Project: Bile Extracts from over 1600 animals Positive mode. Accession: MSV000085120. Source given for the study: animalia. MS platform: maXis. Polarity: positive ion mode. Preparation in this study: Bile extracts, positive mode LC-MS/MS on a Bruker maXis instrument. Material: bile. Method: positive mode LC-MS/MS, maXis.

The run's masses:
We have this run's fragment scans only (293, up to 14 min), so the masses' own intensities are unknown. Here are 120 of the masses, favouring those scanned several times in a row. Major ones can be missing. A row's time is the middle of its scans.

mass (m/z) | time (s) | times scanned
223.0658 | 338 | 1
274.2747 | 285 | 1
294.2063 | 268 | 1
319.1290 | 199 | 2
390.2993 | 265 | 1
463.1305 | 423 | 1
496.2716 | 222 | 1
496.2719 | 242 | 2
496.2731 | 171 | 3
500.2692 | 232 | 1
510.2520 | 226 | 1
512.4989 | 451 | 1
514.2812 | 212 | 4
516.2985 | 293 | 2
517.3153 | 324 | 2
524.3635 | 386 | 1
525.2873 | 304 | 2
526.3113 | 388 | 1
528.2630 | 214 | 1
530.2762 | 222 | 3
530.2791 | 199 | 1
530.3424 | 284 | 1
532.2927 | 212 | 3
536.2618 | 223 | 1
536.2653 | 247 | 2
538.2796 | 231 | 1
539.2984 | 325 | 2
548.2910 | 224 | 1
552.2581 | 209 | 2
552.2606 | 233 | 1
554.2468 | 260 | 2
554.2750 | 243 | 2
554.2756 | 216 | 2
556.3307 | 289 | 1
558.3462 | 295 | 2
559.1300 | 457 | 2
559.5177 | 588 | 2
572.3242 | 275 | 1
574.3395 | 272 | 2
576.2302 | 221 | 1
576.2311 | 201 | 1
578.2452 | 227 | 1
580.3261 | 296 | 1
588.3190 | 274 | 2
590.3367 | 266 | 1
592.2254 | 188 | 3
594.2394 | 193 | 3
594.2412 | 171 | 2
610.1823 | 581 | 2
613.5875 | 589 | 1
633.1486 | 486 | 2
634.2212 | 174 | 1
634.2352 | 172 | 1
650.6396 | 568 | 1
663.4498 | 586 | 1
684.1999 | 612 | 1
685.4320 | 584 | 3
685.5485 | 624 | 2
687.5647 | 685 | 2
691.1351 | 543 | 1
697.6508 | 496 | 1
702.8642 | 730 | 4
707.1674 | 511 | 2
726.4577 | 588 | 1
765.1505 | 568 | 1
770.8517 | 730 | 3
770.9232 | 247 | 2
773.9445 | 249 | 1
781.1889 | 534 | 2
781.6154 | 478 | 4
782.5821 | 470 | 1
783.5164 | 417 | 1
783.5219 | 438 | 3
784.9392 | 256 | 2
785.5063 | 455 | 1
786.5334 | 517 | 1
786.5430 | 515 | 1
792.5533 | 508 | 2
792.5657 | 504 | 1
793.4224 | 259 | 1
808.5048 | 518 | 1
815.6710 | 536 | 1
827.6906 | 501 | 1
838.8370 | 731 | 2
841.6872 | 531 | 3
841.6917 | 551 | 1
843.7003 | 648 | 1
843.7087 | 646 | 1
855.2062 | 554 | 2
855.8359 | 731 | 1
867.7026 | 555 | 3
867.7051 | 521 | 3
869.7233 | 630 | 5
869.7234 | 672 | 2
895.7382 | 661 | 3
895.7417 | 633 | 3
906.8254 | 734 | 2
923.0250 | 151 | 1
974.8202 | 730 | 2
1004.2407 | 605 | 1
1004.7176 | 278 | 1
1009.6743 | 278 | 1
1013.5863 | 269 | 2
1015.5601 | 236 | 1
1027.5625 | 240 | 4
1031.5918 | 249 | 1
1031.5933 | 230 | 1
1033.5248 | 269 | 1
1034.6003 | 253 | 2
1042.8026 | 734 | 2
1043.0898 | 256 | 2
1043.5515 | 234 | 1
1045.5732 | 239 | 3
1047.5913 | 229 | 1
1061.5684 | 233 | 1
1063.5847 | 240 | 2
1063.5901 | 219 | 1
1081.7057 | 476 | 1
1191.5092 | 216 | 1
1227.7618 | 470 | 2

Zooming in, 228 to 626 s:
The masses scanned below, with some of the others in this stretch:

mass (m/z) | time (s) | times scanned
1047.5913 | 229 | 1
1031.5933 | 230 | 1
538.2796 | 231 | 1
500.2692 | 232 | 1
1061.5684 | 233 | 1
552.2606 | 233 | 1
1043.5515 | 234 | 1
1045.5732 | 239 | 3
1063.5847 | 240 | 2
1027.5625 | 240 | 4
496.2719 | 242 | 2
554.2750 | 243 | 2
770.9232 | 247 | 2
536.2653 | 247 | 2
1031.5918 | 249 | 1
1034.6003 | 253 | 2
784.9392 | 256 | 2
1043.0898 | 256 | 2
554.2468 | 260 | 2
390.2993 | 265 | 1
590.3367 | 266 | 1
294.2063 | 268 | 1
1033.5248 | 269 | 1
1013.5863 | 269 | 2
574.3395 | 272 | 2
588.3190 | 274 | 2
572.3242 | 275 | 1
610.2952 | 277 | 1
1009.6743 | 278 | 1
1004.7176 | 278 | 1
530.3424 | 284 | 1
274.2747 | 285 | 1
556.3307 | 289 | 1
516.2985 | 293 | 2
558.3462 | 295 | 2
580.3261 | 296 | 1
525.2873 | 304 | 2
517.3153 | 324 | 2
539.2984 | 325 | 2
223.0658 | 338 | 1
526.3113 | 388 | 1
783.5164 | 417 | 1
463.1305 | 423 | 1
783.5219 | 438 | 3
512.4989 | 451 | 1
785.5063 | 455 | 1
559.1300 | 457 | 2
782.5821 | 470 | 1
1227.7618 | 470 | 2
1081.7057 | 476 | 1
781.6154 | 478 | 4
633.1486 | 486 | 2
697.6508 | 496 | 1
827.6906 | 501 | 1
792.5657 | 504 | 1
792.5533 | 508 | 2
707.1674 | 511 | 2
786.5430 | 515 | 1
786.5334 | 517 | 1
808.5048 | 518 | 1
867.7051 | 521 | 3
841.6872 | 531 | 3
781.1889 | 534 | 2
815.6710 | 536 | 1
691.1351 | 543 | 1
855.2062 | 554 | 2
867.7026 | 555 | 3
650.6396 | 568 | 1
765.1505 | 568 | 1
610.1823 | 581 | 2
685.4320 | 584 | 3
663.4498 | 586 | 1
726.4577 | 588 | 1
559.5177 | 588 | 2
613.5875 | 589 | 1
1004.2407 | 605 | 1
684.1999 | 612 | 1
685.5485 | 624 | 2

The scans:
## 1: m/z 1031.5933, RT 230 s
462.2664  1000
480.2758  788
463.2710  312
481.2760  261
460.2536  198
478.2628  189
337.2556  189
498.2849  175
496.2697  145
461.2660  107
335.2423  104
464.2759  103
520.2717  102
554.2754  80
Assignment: Ion formula C52H91N2O14S2+; adduct and structure open.

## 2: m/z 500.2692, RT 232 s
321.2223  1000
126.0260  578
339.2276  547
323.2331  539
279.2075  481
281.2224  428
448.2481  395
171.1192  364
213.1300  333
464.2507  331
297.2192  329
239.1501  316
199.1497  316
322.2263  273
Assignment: Best ion formula, uncertain: C25H42NO7S+.
Peak assignments:
- m/z 171.1192 C10H19S+
- m/z 213.1300 C12H21OS+
- m/z 239.1501 C10H23O6+
- m/z 297.2192 C21H29O+

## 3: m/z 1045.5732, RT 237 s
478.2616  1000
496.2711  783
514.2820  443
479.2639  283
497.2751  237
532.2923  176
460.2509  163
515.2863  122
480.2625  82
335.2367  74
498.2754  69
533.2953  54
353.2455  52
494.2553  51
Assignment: Best ion formula, uncertain: C52H89N2O15S2+. Another ion of the same compound would help confirm this.

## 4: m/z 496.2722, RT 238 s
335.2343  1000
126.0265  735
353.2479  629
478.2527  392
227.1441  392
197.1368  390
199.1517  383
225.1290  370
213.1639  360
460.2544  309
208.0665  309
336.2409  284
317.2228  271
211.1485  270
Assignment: Likely CC(CCC(=O)NCCS(=O)(=O)O)C1CCC2C3C(O)CC4CC(=O)CCC4(C)C3CC(O)C12C or a close isomer (C26H43NO7S, [M+H-H2O]+).
Ranked candidates:
- CC(CCC(=O)NCCS(=O)(=O)O)C1CCC2C3C(O)CC4CC(=O)CCC4(C)C3CC(O)C12C as [M+H-H2O]+: 0.19
- CC(CCC(=O)NCCS(=O)(=O)O)C1CCC2C3CCC4CC(=O)CCC4(C)C3=CC(O)C12C as [M+H]+ (in silico): 0.11
- none of these: 0.70
Peak assignments:
- m/z 197.1368 C12H21S+
- m/z 199.1517 C12H23S+
- m/z 211.1485 C16H19+
- m/z 213.1639 C16H21+
- m/z 317.2228 C24H29+
- m/z 335.2343 C24H31O+
- m/z 460.2544 C26H38NO4S+ (2 H2O lost)

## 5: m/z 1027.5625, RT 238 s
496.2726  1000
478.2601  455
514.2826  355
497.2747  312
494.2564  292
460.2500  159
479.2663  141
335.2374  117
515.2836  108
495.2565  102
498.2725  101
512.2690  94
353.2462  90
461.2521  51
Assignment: Elutes with scan 4, and the two masses fit one molecule, C26H43NO7S, as [M+H-H2O]+ there and [2M+H]+ here. So this ion is probably C52H87N2O14S2+.

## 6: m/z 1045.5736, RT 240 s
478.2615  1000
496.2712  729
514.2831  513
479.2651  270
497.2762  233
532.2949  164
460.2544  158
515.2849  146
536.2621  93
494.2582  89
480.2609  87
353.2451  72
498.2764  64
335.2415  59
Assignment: Best ion formula, uncertain: C52H89N2O15S2+. Another ion of the same compound would help confirm this.

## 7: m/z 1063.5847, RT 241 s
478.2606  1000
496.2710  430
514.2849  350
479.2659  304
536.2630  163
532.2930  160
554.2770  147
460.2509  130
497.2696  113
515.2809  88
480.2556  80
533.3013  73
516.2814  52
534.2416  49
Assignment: Ion formula C52H91N2O16S2+; adduct and structure open. Class: Steroids and steroid derivatives. Another ion of the same compound would help confirm this.

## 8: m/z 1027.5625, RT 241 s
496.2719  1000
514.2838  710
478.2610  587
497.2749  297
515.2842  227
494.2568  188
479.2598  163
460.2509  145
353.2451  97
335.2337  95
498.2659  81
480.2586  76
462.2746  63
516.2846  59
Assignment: Elutes with scan 4, and the two masses fit one molecule, C26H43NO7S, as [M+H-H2O]+ there and [2M+H]+ here. So this ion is probably C52H87N2O14S2+.

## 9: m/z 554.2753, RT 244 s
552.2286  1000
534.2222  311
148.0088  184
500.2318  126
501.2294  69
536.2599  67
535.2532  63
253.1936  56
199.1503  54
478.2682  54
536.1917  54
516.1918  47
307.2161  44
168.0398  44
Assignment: Ion formula C26H45NNaO8S+; adduct and structure open. This scan alone may not settle the call. Much of the strong signal is not assigned to this ion.

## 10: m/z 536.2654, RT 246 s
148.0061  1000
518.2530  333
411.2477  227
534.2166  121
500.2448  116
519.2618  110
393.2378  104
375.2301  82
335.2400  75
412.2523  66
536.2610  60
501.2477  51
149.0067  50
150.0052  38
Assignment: Tentatively CC(CCC(=O)NCCS(=O)(=O)O)C1CCC2C3C(O)CC4CC(O)CCC4(C)C3CC(=O)C12C or a related isomer (C26H43NO7S, [M+Na]+). Class: Steroids and steroid derivatives.
Peak assignments:
- m/z 148.0061 C4H6NO3S+
- m/z 411.2477 C24H36NaO4+
- m/z 518.2530 C26H41NNaO6S+ (H2O lost)
- m/z 536.2610 C26H43NNaO7S+ (precursor)

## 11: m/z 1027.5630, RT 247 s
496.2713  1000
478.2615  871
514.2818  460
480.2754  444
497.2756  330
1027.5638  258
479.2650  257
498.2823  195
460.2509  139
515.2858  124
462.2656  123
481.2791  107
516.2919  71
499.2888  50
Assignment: Appears at about the same time as scan 4, and together they fit one molecule, C26H43NO7S, as [M+H-H2O]+ there and [2M+H]+ here. The ion is then C52H87N2O14S2+.

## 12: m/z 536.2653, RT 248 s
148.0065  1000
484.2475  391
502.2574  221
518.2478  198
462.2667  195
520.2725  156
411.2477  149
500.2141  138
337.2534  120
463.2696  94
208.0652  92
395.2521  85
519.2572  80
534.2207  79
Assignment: Level 3: related to the [M+Na]+ ion of Taurocholic acid, CC(CCC(=O)NCCS(=O)(=O)O)C1CCC2C3C(O)CC4CC(O)CCC4(C)C3CC(O)C12C, with -H2 (-2.0157 Da). 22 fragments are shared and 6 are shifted. Formula C26H43NO7S, [M+Na]+. Reads as two fewer hydrogens (one more ring or double bond). The scaffold is a hypothesis.
Peak assignments:
- m/z 148.0065 C4H6NO3S+
- m/z 208.0652 C7H14NO4S+
- m/z 395.2521 C24H36NaO3+
- m/z 411.2477 C24H36NaO4+

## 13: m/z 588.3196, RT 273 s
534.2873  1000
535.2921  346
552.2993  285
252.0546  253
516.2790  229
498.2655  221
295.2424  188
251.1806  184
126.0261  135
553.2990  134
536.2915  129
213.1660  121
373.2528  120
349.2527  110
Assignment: Best ion formula, uncertain: C29H50NO9S+. Class: Steroids and steroid derivatives.
Peak assignments:
- m/z 213.1660 C13H25S+
- m/z 252.0546 C8H14NO6S+
- m/z 349.2527 C22H37OS+
- m/z 516.2790 C29H42NO5S+
- m/z 534.2873 C29H44NO6S+ (3 H2O lost)
- m/z 552.2993 C29H46NO7S+ (2 H2O lost)

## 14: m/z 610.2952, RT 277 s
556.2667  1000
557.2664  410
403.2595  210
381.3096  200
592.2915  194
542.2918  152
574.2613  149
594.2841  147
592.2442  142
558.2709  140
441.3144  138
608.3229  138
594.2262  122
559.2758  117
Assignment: Best ion formula, uncertain: C29H49NNaO9S+. Another ion of the same compound would help confirm this.
Peak assignments:
- m/z 381.3096 C25H42NaO+
- m/z 592.2915 C29H47NNaO8S+ (H2O lost)

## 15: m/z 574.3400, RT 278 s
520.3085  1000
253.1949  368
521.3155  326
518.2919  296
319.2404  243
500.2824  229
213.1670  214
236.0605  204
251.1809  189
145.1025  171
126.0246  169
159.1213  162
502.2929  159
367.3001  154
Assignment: Likely CC(CCC(O)C(C)C(=O)NCCS(=O)(=O)O)C1CCC2C3C(O)CC4CC(O)CCC4(C)C3CC(O)C12C or a close isomer (C29H51NO8S, [M+H]+). Class: Steroids and steroid derivatives. This scan alone may not settle the call.
Peak assignments:
- m/z 145.1025 C11H13+
- m/z 159.1213 C9H19S+
- m/z 213.1670 C13H25S+
- m/z 236.0605 C8H14NO5S+
- m/z 253.1949 C19H25+
- m/z 520.3085 C29H46NO5S+ (3 H2O lost)
- m/z 521.3155 C26H49O8S+ (C3H3N lost)

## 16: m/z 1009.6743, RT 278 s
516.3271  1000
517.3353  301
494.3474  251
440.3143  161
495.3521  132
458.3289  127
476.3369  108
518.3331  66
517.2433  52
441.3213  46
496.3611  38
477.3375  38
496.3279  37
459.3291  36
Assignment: Ion formula C56H94N2NaO12+; adduct and structure open.

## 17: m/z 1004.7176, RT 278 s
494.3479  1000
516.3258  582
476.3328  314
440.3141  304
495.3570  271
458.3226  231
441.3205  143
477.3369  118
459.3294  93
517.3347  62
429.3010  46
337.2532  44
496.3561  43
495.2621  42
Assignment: Ion formula C56H98N3O12+; adduct and structure open. Another ion of the same compound would help confirm this.
Peak assignments:
- m/z 337.2532 C24H33O+
- m/z 429.3010 C27H41O4+

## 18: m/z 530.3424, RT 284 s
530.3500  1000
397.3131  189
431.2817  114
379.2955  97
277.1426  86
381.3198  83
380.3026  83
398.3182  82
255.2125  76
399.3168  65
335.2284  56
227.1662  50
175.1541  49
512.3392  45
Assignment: Ion formula C29H49NNaO6+; adduct and structure open. Class: Steroids and steroid derivatives. Another ion of the same compound would help confirm this.
Peak assignments:
- m/z 255.2125 C19H27+
- m/z 380.3026 C19H42NO6+
- m/z 397.3131 C27H41O2+
- m/z 431.2817 C26H39O5+
- m/z 530.3500 C29H49NNaO6+ (precursor)

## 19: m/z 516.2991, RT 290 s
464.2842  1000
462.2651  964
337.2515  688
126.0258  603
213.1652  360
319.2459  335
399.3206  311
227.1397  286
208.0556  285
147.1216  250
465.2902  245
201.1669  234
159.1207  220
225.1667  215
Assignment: Ion formula C26H46NO7S+; adduct and structure open. Class: Steroids and steroid derivatives.
Peak assignments:
- m/z 159.1207 C9H19S+
- m/z 201.1669 C12H25S+
- m/z 225.1667 C14H25S+
- m/z 337.2515 C24H33O+
- m/z 462.2651 C26H40NO4S+ (3 H2O lost)

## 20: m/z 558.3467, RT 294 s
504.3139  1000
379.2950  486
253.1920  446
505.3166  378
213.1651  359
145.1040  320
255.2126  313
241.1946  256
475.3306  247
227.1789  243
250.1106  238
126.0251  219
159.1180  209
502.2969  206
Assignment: Tentatively CC(CCCC(C)C1CCC2C3C(O)CC4CC(O)CCC4(C)C3CC(O)C12C)C(=O)NCCS(=O)(=O)O or a related isomer (C29H51NO7S, [M+H]+). Class: Steroids and steroid derivatives.
Ranked candidates for C29H51NO7S [M+H]+:
- CC(CCCC(C)C1CCC2C3C(O)CC4CC(O)CCC4(C)C3CC(O)C12C)C(=O)NCCS(=O)(=O)O: 0.44
- none of these: 0.56
Peak assignments:
- m/z 145.1040 C8H17S+
- m/z 159.1180 C12H15+
- m/z 227.1789 C17H23+
- m/z 241.1946 C18H25+
- m/z 250.1106 C10H20NO4S+
- m/z 504.3139 C29H46NO4S+ (3 H2O lost)

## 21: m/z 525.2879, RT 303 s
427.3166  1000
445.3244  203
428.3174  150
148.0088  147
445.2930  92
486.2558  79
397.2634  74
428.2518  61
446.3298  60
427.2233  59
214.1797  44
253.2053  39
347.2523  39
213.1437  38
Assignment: C26H46NaO7S+; most likely C26H46O7S as [M+Na]+. No structure assigned. Class: Steroids and steroid derivatives.
Peak assignments:
- m/z 397.2634 C19H41O6S+
- m/z 427.3166 C26H44NaO3+ (H2O4S lost)
- m/z 445.3244 C26H46NaO4+ (SO3 lost)

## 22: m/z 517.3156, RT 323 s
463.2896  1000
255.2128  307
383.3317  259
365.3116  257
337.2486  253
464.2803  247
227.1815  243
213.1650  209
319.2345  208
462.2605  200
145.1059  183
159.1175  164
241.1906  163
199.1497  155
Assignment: C27H49O7S+; most likely C27H48O7S as [M+H]+. No structure assigned. Class: Steroids and steroid derivatives. This scan alone may not settle the call.
Peak assignments:
- m/z 145.1059 C8H17S+
- m/z 159.1175 C12H15+
- m/z 227.1815 C14H27S+
- m/z 383.3317 C24H47OS+
- m/z 463.2896 C27H43O4S+ (3 H2O lost)

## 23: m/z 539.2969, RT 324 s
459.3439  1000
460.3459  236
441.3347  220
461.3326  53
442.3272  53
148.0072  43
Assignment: Elutes with scan 22, and the two masses fit one molecule, C27H48O7S, as [M+H]+ there and [M+Na]+ here. That would make the ion C27H48NaO7S+.
Peak assignments:
- m/z 441.3347 C27H46NaO3+ (H2O4S lost)
- m/z 459.3439 C27H48NaO4+ (SO3 lost)

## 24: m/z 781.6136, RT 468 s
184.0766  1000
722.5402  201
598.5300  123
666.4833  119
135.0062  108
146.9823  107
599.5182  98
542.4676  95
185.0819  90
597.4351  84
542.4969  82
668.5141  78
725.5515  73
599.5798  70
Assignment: Ion formula C43H87N2NaO6P+; adduct and structure open. Class: Sphingolipids. This scan alone may not settle the call.
Peak assignments:
- m/z 146.9823 C2H5NaO4P+
- m/z 184.0766 C12H10NO+
- m/z 597.4351 C31H63N2NaO5P+
- m/z 666.4833 C36H70NNaO6P+
- m/z 722.5402 C40H78NNaO6P+ (C3H9N lost)
- m/z 725.5515 C39H79N2NaO6P+ (C4H8 lost)

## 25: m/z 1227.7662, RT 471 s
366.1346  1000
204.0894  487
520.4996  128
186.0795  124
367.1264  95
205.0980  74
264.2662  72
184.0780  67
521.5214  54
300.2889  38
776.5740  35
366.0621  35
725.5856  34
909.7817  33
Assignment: Tentatively CCCCCCCCCCCCCC=CC(O)C(COC1OC(CO)C(OC2OC(CO)C(OC3OC(CO)C(O)C(O)C3NC(C)=O)C(OC3OC(CO)C(O)C(O)C3O)C2O)C(O)C1O)NC(=O)CCCCCCCCCCCCCCC or a related isomer (C60H110N2O23, [M+H]+). This scan alone may not settle the call.
Peak assignments:
- m/z 205.0980 C11H13N2O2+
- m/z 264.2662 C18H34N+
- m/z 366.1346 C21H20NO5+

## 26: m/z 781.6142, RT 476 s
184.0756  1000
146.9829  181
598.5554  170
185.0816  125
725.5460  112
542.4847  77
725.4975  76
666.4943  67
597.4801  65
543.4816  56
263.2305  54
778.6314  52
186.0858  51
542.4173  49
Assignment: Ion formula C43H87N2NaO6P+; adduct and structure open. Class: Sphingolipids. This scan alone may not settle the call.
Peak assignments:
- m/z 184.0756 C12H10NO+
- m/z 263.2305 C13H31N2O3+

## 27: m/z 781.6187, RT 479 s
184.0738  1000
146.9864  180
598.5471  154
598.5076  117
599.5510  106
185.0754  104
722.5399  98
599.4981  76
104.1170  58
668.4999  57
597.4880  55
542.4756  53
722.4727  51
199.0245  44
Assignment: C45H86N2O6P+; most likely C45H85N2O6P as [M+H]+. No structure assigned.
Peak assignments:
- m/z 668.4999 C38H71NO6P+

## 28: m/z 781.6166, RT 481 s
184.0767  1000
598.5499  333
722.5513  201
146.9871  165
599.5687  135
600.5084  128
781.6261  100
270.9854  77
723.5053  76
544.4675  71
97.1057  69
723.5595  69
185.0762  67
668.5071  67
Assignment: Ion formula C43H87N2NaO6P+; adduct and structure open.
Peak assignments:
- m/z 184.0767 C12H10NO+
- m/z 544.4675 C33H63NNaO3+
- m/z 722.5513 C40H78NNaO6P+ (C3H9N lost)
- m/z 723.5595 C41H81NaO6P+ (C2H6N2 lost)
- m/z 781.6261 C43H87N2NaO6P+ (precursor)

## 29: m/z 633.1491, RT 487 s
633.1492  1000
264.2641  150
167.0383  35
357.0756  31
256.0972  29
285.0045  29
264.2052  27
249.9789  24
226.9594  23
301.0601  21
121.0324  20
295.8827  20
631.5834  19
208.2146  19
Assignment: Likely siloxane background ion. This scan alone may not settle the call.

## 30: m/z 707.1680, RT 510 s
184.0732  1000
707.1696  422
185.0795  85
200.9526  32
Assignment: Likely siloxane background ion. This scan alone may not settle the call.

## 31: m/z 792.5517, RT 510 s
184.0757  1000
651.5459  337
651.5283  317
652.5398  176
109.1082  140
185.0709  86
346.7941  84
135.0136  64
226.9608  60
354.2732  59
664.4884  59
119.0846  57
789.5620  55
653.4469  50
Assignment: Best ion formula, uncertain: C45H79NO8P+. Class: Glycerophospholipids.
Peak assignments:
- m/z 119.0846 C9H11+
- m/z 184.0757 C12H10NO+
- m/z 354.2732 C17H41NO4P+
- m/z 651.5459 C40H76O4P+
- m/z 652.5398 C39H75NO4P+
- m/z 653.4469 C37H66O7P+

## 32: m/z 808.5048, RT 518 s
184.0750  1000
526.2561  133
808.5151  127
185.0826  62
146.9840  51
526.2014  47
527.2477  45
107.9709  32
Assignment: Tentatively the lipid PC 36:7;O2 (C44H74NO10P, [M+H]+). This scan alone may not settle the call.
Peak assignments:
- m/z 146.9840 C4H4O4P+
- m/z 184.0750 C12H10NO+
- m/z 526.2561 C26H41NO8P+
- m/z 808.5151 C44H75NO10P+ (precursor)

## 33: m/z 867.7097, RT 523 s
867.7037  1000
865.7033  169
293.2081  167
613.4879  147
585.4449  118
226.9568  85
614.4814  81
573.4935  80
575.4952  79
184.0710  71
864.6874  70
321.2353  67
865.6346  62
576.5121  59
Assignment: No confident formula. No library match.

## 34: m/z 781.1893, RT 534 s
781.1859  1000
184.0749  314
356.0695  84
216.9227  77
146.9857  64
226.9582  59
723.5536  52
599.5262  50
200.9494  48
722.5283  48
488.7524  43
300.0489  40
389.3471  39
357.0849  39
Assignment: Likely siloxane background ion. This scan alone may not settle the call.

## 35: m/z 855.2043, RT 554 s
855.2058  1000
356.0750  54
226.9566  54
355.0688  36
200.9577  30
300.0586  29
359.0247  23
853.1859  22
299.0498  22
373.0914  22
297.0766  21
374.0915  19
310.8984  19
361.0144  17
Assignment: Best ion formula, uncertain: C42H40NaO18+. This scan alone may not settle the call.

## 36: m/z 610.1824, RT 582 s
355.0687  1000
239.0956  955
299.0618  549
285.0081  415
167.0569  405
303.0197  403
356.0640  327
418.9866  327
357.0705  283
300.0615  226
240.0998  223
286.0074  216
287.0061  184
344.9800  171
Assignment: Likely siloxane background ion. This scan alone may not settle the call.

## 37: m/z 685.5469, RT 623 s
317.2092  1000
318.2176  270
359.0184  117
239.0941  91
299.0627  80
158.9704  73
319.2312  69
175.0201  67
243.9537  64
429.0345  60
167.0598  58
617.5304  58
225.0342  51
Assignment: C45H74NaO3+; most likely C45H74O3 as [M+Na]+. No structure assigned. Class: Steroids and steroid derivatives. This scan alone may not settle the call.

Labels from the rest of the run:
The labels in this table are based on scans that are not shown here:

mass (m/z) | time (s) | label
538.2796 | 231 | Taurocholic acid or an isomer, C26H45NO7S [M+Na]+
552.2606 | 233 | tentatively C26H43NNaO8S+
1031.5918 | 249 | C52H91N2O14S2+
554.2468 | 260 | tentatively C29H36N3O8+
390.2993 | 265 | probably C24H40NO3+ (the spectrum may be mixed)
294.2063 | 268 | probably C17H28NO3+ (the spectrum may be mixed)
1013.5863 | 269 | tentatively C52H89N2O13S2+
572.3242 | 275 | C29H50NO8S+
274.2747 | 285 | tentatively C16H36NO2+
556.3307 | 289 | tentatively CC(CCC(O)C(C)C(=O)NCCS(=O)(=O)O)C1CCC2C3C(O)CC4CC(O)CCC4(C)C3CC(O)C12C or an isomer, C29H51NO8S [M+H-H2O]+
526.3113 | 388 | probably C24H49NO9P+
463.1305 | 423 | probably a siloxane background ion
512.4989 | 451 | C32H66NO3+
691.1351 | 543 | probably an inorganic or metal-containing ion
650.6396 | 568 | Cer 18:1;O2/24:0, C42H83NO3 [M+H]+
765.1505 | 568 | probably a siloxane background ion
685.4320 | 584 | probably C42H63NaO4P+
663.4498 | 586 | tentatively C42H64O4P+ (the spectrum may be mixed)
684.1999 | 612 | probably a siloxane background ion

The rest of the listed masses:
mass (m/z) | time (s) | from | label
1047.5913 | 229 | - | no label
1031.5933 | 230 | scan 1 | C52H91N2O14S2+
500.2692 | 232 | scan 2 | tentatively C25H42NO7S+
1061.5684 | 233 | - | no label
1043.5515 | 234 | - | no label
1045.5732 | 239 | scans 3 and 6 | tentatively C52H89N2O15S2+
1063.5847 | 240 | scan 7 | probably C52H91N2O16S2+
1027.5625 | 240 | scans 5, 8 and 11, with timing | probably [2M+H]+ of the molecule that gives 496.2719 (C26H43NO7S)
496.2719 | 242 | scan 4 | likely CC(CCC(=O)NCCS(=O)(=O)O)C1CCC2C3C(O)CC4CC(=O)CCC4(C)C3CC(O)C12C or an isomer, C26H43NO7S [M+H-H2O]+
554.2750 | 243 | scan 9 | probably C26H45NNaO8S+ (the spectrum may be mixed)
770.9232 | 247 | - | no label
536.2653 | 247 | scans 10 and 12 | tentatively CC(CCC(=O)NCCS(=O)(=O)O)C1CCC2C3C(O)CC4CC(O)CCC4(C)C3CC(=O)C12C or an isomer, C26H43NO7S [M+Na]+
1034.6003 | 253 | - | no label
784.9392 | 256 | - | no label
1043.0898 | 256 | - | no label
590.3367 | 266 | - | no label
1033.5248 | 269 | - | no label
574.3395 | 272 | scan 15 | likely CC(CCC(O)C(C)C(=O)NCCS(=O)(=O)O)C1CCC2C3C(O)CC4CC(O)CCC4(C)C3CC(O)C12C or an isomer, C29H51NO8S [M+H]+
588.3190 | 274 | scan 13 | tentatively C29H50NO9S+
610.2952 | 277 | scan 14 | tentatively C29H49NNaO9S+
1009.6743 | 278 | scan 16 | C56H94N2NaO12+
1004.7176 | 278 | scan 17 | probably C56H98N3O12+
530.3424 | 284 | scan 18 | probably C29H49NNaO6+
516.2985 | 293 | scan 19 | C26H46NO7S+
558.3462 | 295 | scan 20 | tentatively CC(CCCC(C)C1CCC2C3C(O)CC4CC(O)CCC4(C)C3CC(O)C12C)C(=O)NCCS(=O)(=O)O or an isomer, C29H51NO7S [M+H]+
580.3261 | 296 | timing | probably [M+Na]+ of the molecule that gives 558.3462 (C29H51NO7S)
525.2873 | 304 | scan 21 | probably C26H46O7S [M+Na]+
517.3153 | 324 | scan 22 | probably C27H48O7S [M+H]+
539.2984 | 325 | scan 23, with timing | probably [M+Na]+ of the molecule that gives 517.3153 (C27H48O7S)
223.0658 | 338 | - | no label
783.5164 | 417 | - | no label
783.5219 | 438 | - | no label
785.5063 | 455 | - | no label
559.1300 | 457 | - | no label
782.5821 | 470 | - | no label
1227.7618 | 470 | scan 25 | tentatively CCCCCCCCCCCCCC=CC(O)C(COC1OC(CO)C(OC2OC(CO)C(OC3OC(CO)C(O)C(O)C3NC(C)=O)C(OC3OC(CO)C(O)C(O)C3O)C2O)C(O)C1O)NC(=O)CCCCCCCCCCCCCCC or an isomer, C60H110N2O23 [M+H]+
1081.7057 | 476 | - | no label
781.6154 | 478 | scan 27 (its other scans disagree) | probably C45H85N2O6P [M+H]+
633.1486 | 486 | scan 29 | probably a siloxane background ion
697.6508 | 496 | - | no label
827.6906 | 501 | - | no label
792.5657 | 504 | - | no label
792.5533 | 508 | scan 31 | tentatively C45H79NO8P+
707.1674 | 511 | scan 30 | probably a siloxane background ion
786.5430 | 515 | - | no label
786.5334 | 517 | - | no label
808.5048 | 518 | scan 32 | tentatively PC 36:7;O2, C44H74NO10P [M+H]+
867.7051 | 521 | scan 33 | no label
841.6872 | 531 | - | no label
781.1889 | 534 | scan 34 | probably a siloxane background ion
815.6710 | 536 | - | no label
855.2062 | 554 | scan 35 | tentatively C42H40NaO18+
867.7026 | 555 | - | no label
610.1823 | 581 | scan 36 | probably a siloxane background ion
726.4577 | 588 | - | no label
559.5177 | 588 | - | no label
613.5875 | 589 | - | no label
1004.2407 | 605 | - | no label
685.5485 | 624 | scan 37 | probably C45H74O3 [M+Na]+

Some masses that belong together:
- At 242 s, 2 masses probably come from one molecule, likely CC(CCC(=O)NCCS(=O)(=O)O)C1CCC2C3C(O)CC4CC(=O)CCC4(C)C3CC(O)C12C or an isomer (C26H43NO7S): 496.2719 [M+H-H2O]+ and 1027.5625 [2M+H]+.
- At 295 s, 2 masses probably come from one molecule, tentatively CC(CCCC(C)C1CCC2C3C(O)CC4CC(O)CCC4(C)C3CC(O)C12C)C(=O)NCCS(=O)(=O)O or an isomer (C29H51NO7S): 558.3462 [M+H]+ and 580.3261 [M+Na]+.
- At 324 s, 2 masses probably come from one molecule, C27H48O7S: 517.3153 [M+H]+ and 539.2984 [M+Na]+.